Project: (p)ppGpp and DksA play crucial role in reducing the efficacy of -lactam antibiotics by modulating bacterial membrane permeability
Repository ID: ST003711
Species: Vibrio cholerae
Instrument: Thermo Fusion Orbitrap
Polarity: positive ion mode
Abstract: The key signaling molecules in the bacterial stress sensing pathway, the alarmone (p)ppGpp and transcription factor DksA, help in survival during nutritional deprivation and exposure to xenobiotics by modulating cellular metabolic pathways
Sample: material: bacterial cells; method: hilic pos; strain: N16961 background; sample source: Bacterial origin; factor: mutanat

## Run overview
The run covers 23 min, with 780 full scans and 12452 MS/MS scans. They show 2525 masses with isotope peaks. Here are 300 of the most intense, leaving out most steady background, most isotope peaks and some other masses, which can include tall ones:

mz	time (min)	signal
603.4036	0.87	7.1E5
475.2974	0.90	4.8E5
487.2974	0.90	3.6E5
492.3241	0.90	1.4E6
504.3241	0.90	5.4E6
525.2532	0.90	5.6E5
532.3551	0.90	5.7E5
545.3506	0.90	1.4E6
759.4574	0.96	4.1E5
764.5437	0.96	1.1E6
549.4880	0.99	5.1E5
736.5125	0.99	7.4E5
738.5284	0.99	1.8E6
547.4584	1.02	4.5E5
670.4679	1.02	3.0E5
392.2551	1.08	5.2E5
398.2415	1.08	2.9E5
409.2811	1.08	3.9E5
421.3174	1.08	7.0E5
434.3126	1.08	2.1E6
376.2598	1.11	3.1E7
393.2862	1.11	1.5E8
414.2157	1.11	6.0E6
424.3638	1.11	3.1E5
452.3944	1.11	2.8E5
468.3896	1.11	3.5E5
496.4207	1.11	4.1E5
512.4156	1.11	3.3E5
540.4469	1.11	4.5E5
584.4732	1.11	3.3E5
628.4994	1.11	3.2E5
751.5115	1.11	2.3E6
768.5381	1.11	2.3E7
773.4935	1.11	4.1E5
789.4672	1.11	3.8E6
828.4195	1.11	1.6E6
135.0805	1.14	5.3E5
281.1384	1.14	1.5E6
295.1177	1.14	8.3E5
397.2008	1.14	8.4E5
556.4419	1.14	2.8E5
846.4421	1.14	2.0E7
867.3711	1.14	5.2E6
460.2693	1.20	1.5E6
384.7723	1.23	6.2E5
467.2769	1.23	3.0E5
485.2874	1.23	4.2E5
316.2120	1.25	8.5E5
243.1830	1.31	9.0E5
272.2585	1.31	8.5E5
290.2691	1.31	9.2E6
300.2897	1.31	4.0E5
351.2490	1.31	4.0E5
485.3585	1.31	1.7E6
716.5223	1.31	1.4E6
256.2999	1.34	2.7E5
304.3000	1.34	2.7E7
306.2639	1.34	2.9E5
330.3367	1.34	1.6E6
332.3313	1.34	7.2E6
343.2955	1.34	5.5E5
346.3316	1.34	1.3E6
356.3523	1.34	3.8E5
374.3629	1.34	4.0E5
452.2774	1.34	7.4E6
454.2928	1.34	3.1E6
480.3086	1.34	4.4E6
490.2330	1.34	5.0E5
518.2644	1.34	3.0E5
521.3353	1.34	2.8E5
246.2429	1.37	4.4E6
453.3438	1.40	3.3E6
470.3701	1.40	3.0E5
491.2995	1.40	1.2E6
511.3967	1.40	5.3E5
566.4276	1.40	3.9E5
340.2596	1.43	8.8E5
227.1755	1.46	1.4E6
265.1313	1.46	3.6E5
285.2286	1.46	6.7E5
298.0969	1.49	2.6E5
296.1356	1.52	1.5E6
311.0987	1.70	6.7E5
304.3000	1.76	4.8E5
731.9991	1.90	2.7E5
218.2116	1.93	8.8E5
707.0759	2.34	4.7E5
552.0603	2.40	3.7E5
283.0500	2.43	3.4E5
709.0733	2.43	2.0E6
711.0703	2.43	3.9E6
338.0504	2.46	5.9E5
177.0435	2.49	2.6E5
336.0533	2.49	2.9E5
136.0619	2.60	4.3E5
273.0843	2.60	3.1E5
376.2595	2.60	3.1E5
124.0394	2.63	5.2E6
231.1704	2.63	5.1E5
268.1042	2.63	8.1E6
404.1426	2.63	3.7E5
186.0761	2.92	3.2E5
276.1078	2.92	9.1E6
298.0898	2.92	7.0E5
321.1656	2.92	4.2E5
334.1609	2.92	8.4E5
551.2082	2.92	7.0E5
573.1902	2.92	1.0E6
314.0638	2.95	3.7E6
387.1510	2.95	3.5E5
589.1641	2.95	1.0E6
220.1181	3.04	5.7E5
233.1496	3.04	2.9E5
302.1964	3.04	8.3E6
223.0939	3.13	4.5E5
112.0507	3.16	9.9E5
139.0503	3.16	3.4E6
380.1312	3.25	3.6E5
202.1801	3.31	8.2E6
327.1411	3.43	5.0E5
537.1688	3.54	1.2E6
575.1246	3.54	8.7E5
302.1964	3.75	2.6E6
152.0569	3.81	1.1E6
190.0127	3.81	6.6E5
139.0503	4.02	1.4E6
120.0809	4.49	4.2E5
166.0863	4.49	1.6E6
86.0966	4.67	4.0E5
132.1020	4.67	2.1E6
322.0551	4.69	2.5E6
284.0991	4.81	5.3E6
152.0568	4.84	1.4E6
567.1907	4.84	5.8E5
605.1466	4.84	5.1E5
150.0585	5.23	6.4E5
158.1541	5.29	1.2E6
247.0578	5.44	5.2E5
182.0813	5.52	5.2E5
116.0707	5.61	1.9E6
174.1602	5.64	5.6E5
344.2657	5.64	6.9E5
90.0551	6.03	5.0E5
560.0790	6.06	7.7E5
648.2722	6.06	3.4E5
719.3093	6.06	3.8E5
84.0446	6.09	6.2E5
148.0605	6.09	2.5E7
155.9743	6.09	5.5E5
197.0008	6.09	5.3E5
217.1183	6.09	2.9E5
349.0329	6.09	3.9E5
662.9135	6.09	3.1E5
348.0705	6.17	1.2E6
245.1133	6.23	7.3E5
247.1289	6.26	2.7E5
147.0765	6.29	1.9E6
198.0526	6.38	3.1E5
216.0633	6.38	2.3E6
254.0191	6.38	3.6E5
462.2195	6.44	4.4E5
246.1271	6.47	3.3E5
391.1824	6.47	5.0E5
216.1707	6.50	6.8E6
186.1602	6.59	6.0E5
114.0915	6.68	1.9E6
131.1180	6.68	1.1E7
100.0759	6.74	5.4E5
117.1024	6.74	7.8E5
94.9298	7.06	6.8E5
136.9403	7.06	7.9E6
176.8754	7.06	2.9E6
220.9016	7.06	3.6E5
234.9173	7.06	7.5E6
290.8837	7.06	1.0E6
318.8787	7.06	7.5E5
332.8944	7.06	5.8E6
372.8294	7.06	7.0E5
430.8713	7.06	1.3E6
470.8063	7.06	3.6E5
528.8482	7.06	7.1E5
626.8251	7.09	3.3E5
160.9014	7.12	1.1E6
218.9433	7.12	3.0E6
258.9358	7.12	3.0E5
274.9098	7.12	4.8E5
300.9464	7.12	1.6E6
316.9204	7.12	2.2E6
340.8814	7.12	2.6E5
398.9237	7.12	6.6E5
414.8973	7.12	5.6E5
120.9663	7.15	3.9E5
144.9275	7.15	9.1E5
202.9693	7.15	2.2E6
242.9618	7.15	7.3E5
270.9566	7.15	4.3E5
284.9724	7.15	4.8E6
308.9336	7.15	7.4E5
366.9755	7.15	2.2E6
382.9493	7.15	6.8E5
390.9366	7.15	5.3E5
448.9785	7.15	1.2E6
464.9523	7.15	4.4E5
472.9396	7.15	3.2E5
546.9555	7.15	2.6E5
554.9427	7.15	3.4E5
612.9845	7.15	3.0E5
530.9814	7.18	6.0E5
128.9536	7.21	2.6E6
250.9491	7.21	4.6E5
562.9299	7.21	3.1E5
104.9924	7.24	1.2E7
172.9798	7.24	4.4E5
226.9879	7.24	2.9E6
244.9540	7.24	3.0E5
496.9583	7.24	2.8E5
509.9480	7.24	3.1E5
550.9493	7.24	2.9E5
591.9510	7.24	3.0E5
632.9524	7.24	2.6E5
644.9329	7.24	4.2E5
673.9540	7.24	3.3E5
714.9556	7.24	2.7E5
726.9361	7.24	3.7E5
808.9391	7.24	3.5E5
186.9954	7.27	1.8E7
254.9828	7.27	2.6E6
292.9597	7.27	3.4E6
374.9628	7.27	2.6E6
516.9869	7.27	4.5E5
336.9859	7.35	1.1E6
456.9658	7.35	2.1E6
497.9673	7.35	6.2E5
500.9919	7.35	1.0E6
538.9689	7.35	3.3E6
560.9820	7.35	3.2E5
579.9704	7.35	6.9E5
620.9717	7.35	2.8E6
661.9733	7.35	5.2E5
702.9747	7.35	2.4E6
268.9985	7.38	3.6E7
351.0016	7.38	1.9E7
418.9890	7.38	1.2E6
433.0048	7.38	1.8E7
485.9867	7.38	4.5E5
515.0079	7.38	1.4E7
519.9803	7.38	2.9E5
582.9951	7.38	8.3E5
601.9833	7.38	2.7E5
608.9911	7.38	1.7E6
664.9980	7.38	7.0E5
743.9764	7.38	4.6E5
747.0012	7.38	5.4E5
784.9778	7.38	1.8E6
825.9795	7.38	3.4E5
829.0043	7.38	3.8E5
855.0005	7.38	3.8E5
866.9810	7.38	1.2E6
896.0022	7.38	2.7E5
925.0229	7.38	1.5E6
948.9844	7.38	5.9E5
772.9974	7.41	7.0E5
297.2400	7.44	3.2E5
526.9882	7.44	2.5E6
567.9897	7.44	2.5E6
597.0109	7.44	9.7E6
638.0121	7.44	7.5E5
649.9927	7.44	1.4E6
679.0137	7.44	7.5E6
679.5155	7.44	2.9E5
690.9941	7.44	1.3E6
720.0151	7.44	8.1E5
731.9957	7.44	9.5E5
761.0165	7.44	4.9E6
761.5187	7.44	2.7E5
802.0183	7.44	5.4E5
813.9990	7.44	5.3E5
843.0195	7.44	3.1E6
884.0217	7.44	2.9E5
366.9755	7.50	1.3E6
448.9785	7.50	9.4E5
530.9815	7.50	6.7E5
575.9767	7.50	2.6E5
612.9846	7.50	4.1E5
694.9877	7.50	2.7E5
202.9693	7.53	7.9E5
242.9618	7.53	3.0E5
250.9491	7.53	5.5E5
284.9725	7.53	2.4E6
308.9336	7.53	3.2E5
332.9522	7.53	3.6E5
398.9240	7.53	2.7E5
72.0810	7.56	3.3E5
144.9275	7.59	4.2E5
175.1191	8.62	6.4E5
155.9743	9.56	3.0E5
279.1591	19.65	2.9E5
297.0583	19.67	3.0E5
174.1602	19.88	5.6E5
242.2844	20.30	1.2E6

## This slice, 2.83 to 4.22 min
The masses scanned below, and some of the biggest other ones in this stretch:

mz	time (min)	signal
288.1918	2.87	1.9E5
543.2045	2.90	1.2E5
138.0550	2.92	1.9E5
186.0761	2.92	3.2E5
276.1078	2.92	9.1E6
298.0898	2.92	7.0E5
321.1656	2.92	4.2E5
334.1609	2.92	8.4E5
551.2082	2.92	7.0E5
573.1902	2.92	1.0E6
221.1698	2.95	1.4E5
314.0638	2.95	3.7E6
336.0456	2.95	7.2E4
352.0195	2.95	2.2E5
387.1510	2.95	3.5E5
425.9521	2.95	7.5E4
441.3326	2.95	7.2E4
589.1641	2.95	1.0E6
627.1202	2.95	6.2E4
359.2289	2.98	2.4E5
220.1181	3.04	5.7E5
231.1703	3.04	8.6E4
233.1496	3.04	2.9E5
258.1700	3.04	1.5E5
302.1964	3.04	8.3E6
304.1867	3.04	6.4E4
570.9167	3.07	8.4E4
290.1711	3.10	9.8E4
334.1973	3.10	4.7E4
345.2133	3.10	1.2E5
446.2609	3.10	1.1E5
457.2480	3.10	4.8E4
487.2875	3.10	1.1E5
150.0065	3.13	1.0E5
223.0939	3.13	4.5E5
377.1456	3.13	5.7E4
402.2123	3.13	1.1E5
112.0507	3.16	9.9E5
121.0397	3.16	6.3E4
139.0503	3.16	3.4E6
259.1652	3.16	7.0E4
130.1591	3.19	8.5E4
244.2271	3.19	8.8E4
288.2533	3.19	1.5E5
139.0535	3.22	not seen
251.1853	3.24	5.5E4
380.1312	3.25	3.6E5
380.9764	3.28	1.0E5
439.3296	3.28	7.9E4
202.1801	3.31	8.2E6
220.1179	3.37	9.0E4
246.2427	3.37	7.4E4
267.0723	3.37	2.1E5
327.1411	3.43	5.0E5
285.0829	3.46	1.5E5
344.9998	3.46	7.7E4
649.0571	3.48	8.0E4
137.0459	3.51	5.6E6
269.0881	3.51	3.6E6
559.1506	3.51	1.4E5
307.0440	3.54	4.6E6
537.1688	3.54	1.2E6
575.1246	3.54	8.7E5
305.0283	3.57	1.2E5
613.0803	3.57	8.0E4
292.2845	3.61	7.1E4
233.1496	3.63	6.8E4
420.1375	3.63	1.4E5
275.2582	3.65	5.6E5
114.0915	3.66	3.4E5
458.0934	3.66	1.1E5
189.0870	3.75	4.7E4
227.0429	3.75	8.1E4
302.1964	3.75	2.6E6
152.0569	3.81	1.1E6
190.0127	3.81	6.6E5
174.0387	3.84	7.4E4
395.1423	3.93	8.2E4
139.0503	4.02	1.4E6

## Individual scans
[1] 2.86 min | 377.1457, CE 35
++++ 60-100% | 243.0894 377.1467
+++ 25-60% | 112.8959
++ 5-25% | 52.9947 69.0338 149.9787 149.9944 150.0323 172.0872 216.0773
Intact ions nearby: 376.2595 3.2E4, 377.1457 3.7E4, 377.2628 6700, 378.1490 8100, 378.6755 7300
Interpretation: Likely Riboflavin, Cc1cc2nc3c(=O)[nH]c(=O)nc-3n(CC(O)C(O)C(O)CO)c2cc1C (C17H20N4O6, [M+H]+). Confidence 0.85. Class: Pteridines and derivatives.
Peak formulas, by exact mass: 69.0338 = C4H5O+; 150.0323 = C8H6O3+•; 172.0872 = C10H10N3+; 216.0773 = C11H10N3O2+; 243.0894 = C12H11N4O2+ (piece *n1c2nc(=O)[nH]c(=O)c-2nc2cc(C)c(C)cc21); 377.1467 = C17H21N4O6+ (precursor)
Structure candidates for C17H20N4O6 [M+H]+, most likely first: Riboflavin, Cc1cc2nc3c(=O)[nH]c(=O)nc-3n(CC(O)C(O)C(O)CO)c2cc1C, p=85%; Cc1cc2nc(-c3nnco3)c(=O)n(CC(O)C(O)C(O)CO)c2cc1C, p=4%; something else, p=11%

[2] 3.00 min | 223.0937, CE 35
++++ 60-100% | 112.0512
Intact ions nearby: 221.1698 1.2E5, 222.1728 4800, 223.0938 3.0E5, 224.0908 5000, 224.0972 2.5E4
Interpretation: Ion formula C8H11N6O2+; adduct and structure open. Confidence 1.00. Class: Diazines.
Peak formulas, by exact mass: 112.0512 = C4H6N3O+

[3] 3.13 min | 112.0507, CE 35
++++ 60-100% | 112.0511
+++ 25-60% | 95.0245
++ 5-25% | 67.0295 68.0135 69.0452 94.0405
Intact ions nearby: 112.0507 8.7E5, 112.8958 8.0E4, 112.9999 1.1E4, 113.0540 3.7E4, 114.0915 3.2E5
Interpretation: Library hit: Cytosine; C4H5N3O; [M+H]+; N=c1ccnc(O)[nH]1.
Peak formulas, by exact mass: 67.0295 = C3H3N2+ (CH3NO lost); 68.0135 = C3H2NO+ (CH4N2 lost); 69.0452 = C3H5N2+ (HNCO lost); 94.0405 = C4H4N3+ (H2O lost); 95.0245 = C4H3N2O+ (NH3 lost); 112.0511 = C4H6N3O+ (precursor)

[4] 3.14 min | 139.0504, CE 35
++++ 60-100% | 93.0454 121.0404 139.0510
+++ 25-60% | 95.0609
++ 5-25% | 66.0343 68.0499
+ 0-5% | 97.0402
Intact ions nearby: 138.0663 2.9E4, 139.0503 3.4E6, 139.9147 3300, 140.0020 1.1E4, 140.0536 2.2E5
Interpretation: [M+H]+, C6H6N2O2, O=C(O)C=Cc1c[nH]cn1, Urocanic acid [level 2]. (Azoles).
Peak formulas, by exact mass: 66.0343 = C4H4N+ (C2H3NO2 lost); 68.0499 = C4H6N+ (C2HNO2 lost); 93.0454 = C5H5N2+ (CH2O2 lost); 95.0609 = C5H7N2+ (CO2 lost); 97.0402 = C4H5N2O+ (C2H2O lost); 121.0404 = C6H5N2O+ (H2O lost); 139.0510 = C6H7N2O2+ (precursor)

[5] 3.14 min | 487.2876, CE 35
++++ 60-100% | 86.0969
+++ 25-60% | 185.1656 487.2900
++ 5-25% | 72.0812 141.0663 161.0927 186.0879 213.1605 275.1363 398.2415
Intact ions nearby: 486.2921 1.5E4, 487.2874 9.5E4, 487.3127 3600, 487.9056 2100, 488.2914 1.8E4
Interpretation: C21H39N6O7+; most likely C21H38N6O7 as [M+H]+. No structure assigned. Confidence 0.98. Class: Polypeptides.
Peak formulas, by exact mass: 72.0812 = C4H10N+; 86.0969 = C5H12N+; 141.0663 = C6H9N2O2+; 161.0927 = C6H13N2O3+; 185.1656 = C10H21N2O+; 186.0879 = C7H12N3O3+; 213.1605 = C11H21N2O2+; 275.1363 = C10H19N4O5+; 398.2415 = C18H32N5O5+ (C3H7NO2 lost); 487.2900 = C21H39N6O7+ (precursor)

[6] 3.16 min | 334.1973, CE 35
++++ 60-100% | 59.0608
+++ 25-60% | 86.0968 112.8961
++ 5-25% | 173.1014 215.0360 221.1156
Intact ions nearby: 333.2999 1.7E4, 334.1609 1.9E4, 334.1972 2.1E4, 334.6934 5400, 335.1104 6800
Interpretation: No annotation. The spectrum may be mixed.

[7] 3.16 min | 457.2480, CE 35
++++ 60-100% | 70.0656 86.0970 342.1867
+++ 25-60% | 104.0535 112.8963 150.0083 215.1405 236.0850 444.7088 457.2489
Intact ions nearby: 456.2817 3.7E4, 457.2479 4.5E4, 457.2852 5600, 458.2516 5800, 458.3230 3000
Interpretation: Not annotated.

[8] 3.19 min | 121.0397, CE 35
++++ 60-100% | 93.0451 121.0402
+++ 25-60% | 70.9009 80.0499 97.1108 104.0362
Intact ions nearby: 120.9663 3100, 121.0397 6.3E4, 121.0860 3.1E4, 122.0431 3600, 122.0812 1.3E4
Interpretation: Elutes with scan 4, whose fragments include this mass, so it may be a piece broken off in the ion source. Without that clue: C6H5N2O+; most likely C6H4N2O as [M+H]+. No structure assigned.

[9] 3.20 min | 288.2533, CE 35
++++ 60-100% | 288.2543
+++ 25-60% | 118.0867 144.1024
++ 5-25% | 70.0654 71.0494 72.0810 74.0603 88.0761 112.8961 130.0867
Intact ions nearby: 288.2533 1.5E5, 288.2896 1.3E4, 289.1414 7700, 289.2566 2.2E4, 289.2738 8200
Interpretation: C16H34NO3+; most likely C16H33NO3 as [M+H]+. No structure assigned. Confidence 0.87.
Peak formulas, by exact mass: 70.0654 = C4H8N+; 71.0494 = C4H7O+; 72.0810 = C4H10N+; 74.0603 = C3H8NO+; 88.0761 = C4H10NO+; 118.0867 = C5H12NO2+; 130.0867 = C6H12NO2+; 144.1024 = C7H14NO2+; 288.2543 = C16H34NO3+ (precursor)

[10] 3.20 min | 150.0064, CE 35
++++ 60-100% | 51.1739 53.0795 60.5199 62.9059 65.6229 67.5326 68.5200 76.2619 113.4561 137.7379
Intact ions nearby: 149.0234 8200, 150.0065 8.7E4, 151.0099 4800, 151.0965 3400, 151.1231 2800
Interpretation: Appears at about the same time as scan 3, and the two masses fit one molecule, C4H5N3O, as [M+H]+ there and [M+K]+ here. That would make the ion C4H5KN3O+.

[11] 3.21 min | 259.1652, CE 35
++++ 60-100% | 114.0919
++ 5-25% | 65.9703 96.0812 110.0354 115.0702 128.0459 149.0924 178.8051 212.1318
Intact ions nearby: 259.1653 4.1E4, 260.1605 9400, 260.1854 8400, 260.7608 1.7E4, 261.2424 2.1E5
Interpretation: Tentative composition C12H23N2O4+. Confidence 0.58. Class: Carboxylic acids and derivatives.
Peak formulas, by exact mass: 96.0812 = C6H10N+; 114.0919 = C6H12NO+; 149.0924 = C5H13N2O3+

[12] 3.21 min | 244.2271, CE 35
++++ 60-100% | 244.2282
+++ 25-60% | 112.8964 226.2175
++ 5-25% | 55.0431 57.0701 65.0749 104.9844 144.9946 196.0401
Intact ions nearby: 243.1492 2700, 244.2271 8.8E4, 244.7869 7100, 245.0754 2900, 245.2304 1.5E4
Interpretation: Ion formula C14H30NO2+; adduct and structure open. A better scan would help confirm this.

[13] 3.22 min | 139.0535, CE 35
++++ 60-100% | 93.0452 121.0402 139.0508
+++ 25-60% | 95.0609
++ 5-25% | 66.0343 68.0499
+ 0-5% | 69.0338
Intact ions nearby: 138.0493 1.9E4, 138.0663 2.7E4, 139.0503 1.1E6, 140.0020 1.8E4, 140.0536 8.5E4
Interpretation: Unknown.

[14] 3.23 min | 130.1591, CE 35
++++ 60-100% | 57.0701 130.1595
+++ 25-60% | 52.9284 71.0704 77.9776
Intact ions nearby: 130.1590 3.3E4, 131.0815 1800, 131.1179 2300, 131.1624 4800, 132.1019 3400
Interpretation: Ion formula C8H20N+; adduct and structure open.

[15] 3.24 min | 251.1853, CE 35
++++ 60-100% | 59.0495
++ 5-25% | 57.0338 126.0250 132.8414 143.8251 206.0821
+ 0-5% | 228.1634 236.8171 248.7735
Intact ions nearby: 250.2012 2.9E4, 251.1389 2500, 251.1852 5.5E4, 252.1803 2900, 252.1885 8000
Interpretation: [M+H]+ of C12H26O5; best candidate, uncertain: Tetrapropylene glycol, CC(O)COC(C)COC(C)COC(C)CO. Confidence 0.65. Class: Organooxygen compounds.
Peak formulas, by exact mass: 57.0338 = C3H5O+; 59.0495 = C3H7O+
Structure candidates for C12H26O5 [M+H]+, most likely first: Tetrapropylene glycol, CC(O)COC(C)COC(C)COC(C)CO, p=65%; CC(O)COC(C)COCC(C)OCC(C)O, p=4%; something else, p=31%

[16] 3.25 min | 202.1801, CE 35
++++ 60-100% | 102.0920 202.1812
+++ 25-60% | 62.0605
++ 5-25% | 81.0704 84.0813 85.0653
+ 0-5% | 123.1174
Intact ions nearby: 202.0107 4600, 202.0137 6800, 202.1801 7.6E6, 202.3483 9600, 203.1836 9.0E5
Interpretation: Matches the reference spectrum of 4-Hydroxy-1-(2-hydroxyethyl)-2,2,6,6-tetramethylpiperidine. Formula C11H23NO2, ion [M+H]+, structure CC1(C)CC(O)CC(C)(C)N1CCO.
Peak formulas, by exact mass: 62.0605 = C2H8NO+; 81.0704 = C6H9+; 84.0813 = C5H10N+ tetrahydropyridinium (piperidine type); 85.0653 = C5H9O+; 102.0920 = C5H12NO+; 123.1174 = C9H15+; 202.1812 = C11H24NO2+ (precursor)

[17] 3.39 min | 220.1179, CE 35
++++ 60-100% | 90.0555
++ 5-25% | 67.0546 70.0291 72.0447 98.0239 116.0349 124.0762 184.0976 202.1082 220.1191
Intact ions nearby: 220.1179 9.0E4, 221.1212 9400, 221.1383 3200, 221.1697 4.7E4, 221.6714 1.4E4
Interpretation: Formula C9H17NO5, ion [M+H]+. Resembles pantothenic acid (OC(=O)CCNC(=O)C(O)C(C)(C)CO) but not peak for peak; possibly an isomer.
Peak formulas, by exact mass: 72.0447 = C3H6NO+; 90.0555 = C3H8NO2+; 98.0239 = C4H4NO2+; 116.0349 = C4H6NO3+; 124.0762 = C7H10NO+; 184.0976 = C9H14NO3+ (2 H2O lost); 202.1082 = C9H16NO4+ (H2O lost); 220.1191 = C9H18NO5+ (precursor)

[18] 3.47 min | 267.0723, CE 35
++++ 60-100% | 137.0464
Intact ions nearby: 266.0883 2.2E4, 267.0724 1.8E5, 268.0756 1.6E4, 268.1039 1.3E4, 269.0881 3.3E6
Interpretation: C10H11N4O5+; most likely C10H10N4O5 as [M+H]+. No structure assigned. Confidence 0.97.
Peak formulas, by exact mass: 137.0464 = C5H5N4O+
Structure candidates for C10H10N4O5 [M+H]+, most likely first: O=CC(CO)OC(C=O)n1cnc2c(=O)[nH]cnc21, p=45%; something else, p=55%

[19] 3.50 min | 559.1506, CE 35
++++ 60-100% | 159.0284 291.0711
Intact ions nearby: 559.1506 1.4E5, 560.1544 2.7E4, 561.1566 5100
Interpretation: Ion formula C20H24N8NaO10+; adduct and structure open. This ion alone may not settle the call. Confidence 0.96.
Peak formulas, by exact mass: 159.0284 = C5H4N4NaO+

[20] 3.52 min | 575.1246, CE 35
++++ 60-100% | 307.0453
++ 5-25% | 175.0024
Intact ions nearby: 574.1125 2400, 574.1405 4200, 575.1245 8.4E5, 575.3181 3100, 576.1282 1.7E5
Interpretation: Elutes with scan 19, and the two masses fit one molecule, C20H24N8O10, as [M+Na]+ there and [M+K]+ here. So this ion is probably C20H24KN8O10+.
Peak formulas, by exact mass: 175.0024 = C5H4KN4O+

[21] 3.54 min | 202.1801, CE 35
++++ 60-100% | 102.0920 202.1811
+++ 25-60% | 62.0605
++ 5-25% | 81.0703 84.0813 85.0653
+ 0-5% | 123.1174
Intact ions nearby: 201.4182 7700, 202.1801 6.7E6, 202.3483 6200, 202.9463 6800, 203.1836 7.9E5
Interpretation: Neutral formula C11H23NO2 ([M+H]+); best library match 4-Hydroxy-1-(2-hydroxyethyl)-2,2,6,6-tetramethylpiperidine, SMILES CC1(C)CC(O)CC(C)(C)N1CCO.
Peak formulas, by exact mass: 62.0605 = C2H8NO+; 81.0703 = C6H9+; 84.0813 = C5H10N+ tetrahydropyridinium (piperidine type); 85.0653 = C5H9O+; 102.0920 = C5H12NO+; 123.1174 = C9H15+; 202.1811 = C11H24NO2+ (precursor)

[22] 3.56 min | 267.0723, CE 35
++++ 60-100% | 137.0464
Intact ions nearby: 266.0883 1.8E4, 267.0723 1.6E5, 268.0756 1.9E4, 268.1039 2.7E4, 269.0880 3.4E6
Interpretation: C10H11N4O5+; most likely C10H10N4O5 as [M+H]+. No structure assigned. Confidence 0.97.
Peak formulas, by exact mass: 137.0464 = C5H5N4O+
Structure candidates for C10H10N4O5 [M+H]+, most likely first: O=CC(CO)OC(C=O)n1cnc2c(=O)[nH]cnc21, p=45%; something else, p=55%

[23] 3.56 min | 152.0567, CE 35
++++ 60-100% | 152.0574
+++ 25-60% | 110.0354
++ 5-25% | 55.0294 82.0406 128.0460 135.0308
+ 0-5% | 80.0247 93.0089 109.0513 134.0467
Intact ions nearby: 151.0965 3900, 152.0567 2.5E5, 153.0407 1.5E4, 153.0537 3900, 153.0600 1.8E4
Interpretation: [M+H]+ of guanine (C5H5N5O); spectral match. Nc1nc2nc[nH]c2c(=O)[nH]1. (Imidazopyrimidines).
Peak formulas, by exact mass: 109.0513 = C4H5N4+ (HNCO lost); 110.0354 = C4H4N3O+ (CH2N2 lost); 134.0467 = C5H4N5+ (H2O lost); 135.0308 = C5H3N4O+ (NH3 lost); 152.0574 = C5H6N5O+ (precursor)

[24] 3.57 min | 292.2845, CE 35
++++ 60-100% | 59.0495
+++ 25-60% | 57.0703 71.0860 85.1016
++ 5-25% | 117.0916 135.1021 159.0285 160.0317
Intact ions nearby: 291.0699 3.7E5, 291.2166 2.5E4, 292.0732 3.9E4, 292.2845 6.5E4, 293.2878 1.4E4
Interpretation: C16H38NO3+; most likely C16H34O3 as [M+NH4]+. No structure assigned. Confidence 0.95.
Peak formulas, by exact mass: 57.0703 = C4H9+; 59.0495 = C3H7O+; 71.0860 = C5H11+; 85.1016 = C6H13+; 117.0916 = C6H13O2+; 135.1021 = C6H15O3+

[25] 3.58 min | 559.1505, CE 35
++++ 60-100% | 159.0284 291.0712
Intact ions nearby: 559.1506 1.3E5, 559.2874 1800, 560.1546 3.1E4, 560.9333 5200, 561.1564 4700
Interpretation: Ion formula C20H24N8NaO10+; adduct and structure open. This ion alone may not settle the call. Confidence 0.96.
Peak formulas, by exact mass: 159.0284 = C5H4N4NaO+

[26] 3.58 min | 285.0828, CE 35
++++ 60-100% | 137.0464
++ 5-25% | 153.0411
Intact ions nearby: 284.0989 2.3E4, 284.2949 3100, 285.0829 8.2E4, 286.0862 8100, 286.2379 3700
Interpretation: Ion formula C10H13N4O6+; adduct and structure open. Confidence 0.99.
Peak formulas, by exact mass: 137.0464 = C5H5N4O+; 153.0411 = C5H5N4O2+

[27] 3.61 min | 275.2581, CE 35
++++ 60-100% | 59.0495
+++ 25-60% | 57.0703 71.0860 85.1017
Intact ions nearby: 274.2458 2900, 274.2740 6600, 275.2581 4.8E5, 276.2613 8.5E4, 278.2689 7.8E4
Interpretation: C16H35O3+; most likely C16H34O3 as [M+H]+. No structure assigned. Confidence 0.99.
Peak formulas, by exact mass: 57.0703 = C4H9+; 59.0495 = C3H7O+; 71.0860 = C5H11+; 85.1017 = C6H13+
Structure candidates for C16H34O3 [M+H]+, most likely first: 1-(1-decoxypropan-2-yloxy)propan-2-ol, CCCCCCCCCCOCC(C)OCC(C)O, p=11%; CC(C)CCCC(C)CCOCC(C)OCC(C)O (in silico), p=8%; something else, p=81%

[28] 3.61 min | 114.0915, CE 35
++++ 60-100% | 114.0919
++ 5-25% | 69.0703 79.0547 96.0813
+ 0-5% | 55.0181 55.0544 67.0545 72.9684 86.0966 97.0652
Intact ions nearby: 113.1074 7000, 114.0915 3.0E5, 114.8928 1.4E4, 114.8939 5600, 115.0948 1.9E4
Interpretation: Ion formula C6H12NO+; adduct and structure open. Confidence 1.00.
Peak formulas, by exact mass: 55.0181 = C3H3O+ (C3H9N lost); 55.0544 = C4H7+ (C2H5NO lost); 67.0545 = C5H7+ (CH5NO lost); 69.0703 = C5H9+ (CH3NO lost); 79.0547 = C6H7+ (H2O + NH3 lost); 86.0966 = C5H12N+ (CO lost); 96.0813 = C6H10N+ (H2O lost); 97.0652 = C6H9O+ (NH3 lost); 114.0919 = C6H12NO+ (precursor)

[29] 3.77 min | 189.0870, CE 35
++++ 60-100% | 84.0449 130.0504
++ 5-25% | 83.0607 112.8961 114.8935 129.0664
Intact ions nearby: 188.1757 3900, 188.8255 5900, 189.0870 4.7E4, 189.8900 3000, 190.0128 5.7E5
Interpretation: C7H13N2O4+; most likely C7H12N2O4 as [M+H]+. No structure assigned. Confidence 0.81. Class: Carboxylic acids and derivatives.
Peak formulas, by exact mass: 83.0607 = C4H7N2+; 84.0449 = C4H6NO+; 129.0664 = C5H9N2O2+ (C2H4O2 lost); 130.0504 = C5H8NO3+ (C2H5NO lost)
Structure candidates for C7H12N2O4 [M+H]+, most likely first: Aceglutamide, CC(=O)NC(CCC(N)=O)C(=O)O, p=33%; something else, p=67%

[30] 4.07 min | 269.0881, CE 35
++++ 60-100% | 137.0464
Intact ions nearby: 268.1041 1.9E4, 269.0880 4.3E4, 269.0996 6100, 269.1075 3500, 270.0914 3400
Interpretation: Ion formula C10H13N4O5+; adduct and structure open. Confidence 0.95.
Peak formulas, by exact mass: 137.0464 = C5H5N4O+
Structure candidates for C10H12N4O5 [M+H]+, most likely first: Inosine, O=c1nc[nH]c2c1ncn2C1OC(CO)C(O)C1O, p=37%; Allopurinol riboside, OCC1OC(n2ncc3c(O)ncnc32)C(O)C1O, p=5%; something else, p=58%

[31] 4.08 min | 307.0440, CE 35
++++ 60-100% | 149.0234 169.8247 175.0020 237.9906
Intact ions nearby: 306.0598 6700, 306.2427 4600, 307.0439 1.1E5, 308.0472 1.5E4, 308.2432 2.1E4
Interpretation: Appears at about the same time as scan 30, and together they fit one molecule, C10H12N4O5, as [M+H]+ there and [M+K]+ here. The ion is then C10H12KN4O5+.
Peak formulas, by exact mass: 175.0020 = C5H4KN4O+

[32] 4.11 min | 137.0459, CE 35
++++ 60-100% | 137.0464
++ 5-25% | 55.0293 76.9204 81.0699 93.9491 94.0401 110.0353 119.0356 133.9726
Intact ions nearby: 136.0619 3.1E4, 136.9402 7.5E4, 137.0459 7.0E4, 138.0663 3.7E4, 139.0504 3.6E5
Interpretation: Elutes with scan 30, which has this ion among its fragments, so it may be a piece broken off in the ion source. Going by this scan only: C5H5N4O+; most likely C5H4N4O as [M+H]+. No structure assigned. Confidence 0.95.
Peak formulas, by exact mass: 55.0293 = C2H3N2+ (C3H2N2O lost); 94.0401 = C4H4N3+ (HNCO lost); 110.0353 = C4H4N3O+ (HCN lost); 119.0356 = C5H3N4+ (H2O lost); 137.0464 = C5H5N4O+ (precursor)
Structure candidates for C5H4N4O [M+H]+, most likely first: Hypoxanthine, Oc1ncnc2nc[nH]c12, p=26%; 3-hydroxyimidazo[4,5-d]pyridazine, On1cnc2cnncc21, p=9%; Allopurinol, Oc1ncnc2n[nH]cc12, p=6%; something else, p=59%

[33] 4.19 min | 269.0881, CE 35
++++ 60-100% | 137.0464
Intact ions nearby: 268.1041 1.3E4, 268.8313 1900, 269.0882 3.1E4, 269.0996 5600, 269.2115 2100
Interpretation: Ion formula C10H13N4O5+; adduct and structure open. Confidence 0.94.
Peak formulas, by exact mass: 137.0464 = C5H5N4O+
Structure candidates for C10H12N4O5 [M+H]+, most likely first: Inosine, O=c1nc[nH]c2c1ncn2C1OC(CO)C(O)C1O, p=15%; Allopurinol riboside, OCC1OC(n2ncc3c(O)ncnc32)C(O)C1O, p=7%; something else, p=78%

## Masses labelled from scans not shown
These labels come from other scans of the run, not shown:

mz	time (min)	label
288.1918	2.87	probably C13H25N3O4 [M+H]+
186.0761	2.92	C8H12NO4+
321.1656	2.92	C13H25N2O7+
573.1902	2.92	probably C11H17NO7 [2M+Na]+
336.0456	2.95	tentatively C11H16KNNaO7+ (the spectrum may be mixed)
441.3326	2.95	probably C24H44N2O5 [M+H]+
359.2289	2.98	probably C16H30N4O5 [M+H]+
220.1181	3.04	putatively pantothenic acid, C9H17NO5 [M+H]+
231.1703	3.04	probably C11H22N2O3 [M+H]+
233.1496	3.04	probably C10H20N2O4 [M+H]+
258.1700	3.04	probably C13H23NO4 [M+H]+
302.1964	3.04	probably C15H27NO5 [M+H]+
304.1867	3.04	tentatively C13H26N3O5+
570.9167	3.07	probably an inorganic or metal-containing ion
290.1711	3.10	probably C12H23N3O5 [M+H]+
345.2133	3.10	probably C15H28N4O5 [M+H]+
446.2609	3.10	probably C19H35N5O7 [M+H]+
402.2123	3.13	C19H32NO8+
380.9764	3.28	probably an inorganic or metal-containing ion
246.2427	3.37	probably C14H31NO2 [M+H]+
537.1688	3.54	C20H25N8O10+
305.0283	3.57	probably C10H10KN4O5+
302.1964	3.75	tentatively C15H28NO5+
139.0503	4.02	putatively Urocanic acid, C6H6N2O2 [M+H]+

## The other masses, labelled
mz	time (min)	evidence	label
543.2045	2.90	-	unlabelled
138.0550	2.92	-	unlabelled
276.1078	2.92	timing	probably [M+H]+ of the molecule that gives 573.1902 (C11H17NO7)
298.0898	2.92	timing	probably [M+Na]+ of the molecule that gives 573.1902 (C11H17NO7)
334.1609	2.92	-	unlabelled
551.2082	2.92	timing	probably [2M+H]+ of the molecule that gives 573.1902 (C11H17NO7)
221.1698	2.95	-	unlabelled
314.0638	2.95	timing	probably [M+K]+ of the molecule that gives 573.1902 (C11H17NO7)
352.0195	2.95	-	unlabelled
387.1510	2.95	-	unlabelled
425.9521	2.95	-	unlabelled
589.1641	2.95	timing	probably [2M+K]+ of the molecule that gives 573.1902 (C11H17NO7)
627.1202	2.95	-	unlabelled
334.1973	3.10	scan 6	unlabelled
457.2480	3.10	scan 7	unlabelled
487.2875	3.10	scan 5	probably C21H38N6O7 [M+H]+
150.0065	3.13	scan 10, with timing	probably [M+K]+ of the molecule that gives 112.0507 (putatively Cytosine)
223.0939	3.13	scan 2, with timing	probably [2M+H]+ of the molecule that gives 112.0507 (putatively Cytosine)
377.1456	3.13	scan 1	likely Riboflavin, C17H20N4O6 [M+H]+
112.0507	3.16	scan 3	putatively Cytosine, C4H5N3O [M+H]+
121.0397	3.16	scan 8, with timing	C6H5N2O+, probably an in-source fragment of the molecule that gives 139.0503 (putatively Urocanic acid)
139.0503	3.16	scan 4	putatively Urocanic acid, C6H6N2O2 [M+H]+
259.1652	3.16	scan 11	tentatively C12H23N2O4+
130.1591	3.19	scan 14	probably C8H20N+
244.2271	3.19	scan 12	probably C14H30NO2+
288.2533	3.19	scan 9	probably C16H33NO3 [M+H]+
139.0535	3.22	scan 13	unlabelled
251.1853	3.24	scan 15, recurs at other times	tentatively Tetrapropylene glycol, C12H26O5 [M+H]+, usually a lab contaminant (perhaps background, or a peak's tail)
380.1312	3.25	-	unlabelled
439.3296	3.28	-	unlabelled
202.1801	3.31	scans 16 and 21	putatively 4-Hydroxy-1-(2-hydroxyethyl)-2,2,6,6-tetramethylpiperidine, C11H23NO2 [M+H]+, usually a lab contaminant
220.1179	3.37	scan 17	tentatively pantothenic acid or an isomer, C9H17NO5 [M+H]+
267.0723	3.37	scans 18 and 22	probably C10H10N4O5 [M+H]+
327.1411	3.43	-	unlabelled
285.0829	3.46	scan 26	C10H13N4O6+
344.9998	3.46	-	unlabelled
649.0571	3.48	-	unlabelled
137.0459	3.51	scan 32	probably C5H4N4O [M+H]+
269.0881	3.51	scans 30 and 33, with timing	probably [M+H]+ of the molecule that gives 307.0440 (C10H12N4O5)
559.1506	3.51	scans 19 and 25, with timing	probably [2M+Na]+ of the molecule that gives 307.0440 (C10H12N4O5)
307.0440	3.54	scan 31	probably C10H12KN4O5+, which with 269.0881, 559.1506 and 575.1246 fits [M+K]+ of C10H12N4O5
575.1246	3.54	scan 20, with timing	probably [2M+K]+ of the molecule that gives 307.0440 (C10H12N4O5)
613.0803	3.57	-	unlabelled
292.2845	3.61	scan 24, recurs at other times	probably C16H34O3 [M+NH4]+ (perhaps background, or a peak's tail)
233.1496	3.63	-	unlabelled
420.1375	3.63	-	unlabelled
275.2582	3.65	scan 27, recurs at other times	probably C16H34O3 [M+H]+ (perhaps background, or a peak's tail)
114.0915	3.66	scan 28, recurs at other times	C6H12NO+ (perhaps background, or a peak's tail)
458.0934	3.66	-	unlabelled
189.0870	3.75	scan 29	probably C7H12N2O4 [M+H]+
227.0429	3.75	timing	probably [M+K]+ of the molecule that gives 189.0870 (C7H12N2O4)
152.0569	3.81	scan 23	putatively guanine, C5H5N5O [M+H]+
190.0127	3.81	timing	probably [M+K]+ of the molecule that gives 152.0569 (putatively guanine)
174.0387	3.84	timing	probably [M+Na]+ of the molecule that gives 152.0569 (putatively guanine)
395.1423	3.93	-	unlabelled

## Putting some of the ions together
- At 2.92 min, 6 masses probably come from one molecule, C11H17NO7: 573.1902 [2M+Na]+, 276.1078 [M+H]+, 298.0898 [M+Na]+, 314.0638 [M+K]+, 551.2082 [2M+H]+ and 589.1641 [2M+K]+.
- At 3.16 min, 2 masses probably come from one molecule, putatively Urocanic acid (C6H6N2O2): 139.0503 [M+H]+ and 121.0397 fragment.
- At 3.16 min, 3 masses probably come from one molecule, putatively Cytosine (C4H5N3O): 112.0507 [M+H]+, 150.0065 [M+K]+ and 223.0939 [2M+H]+.
- At 3.54 min, 4 masses probably come from one molecule, C10H12N4O5: 307.0440 [M+K]+, 269.0881 [M+H]+, 559.1506 [2M+Na]+ and 575.1246 [2M+K]+.
- At 3.75 min, 2 masses probably come from one molecule, C7H12N2O4: 189.0870 [M+H]+ and 227.0429 [M+K]+.
- At 3.81 min, 3 masses probably come from one molecule, putatively guanine (C5H5N5O): 152.0569 [M+H]+, 174.0387 [M+Na]+ and 190.0127 [M+K]+.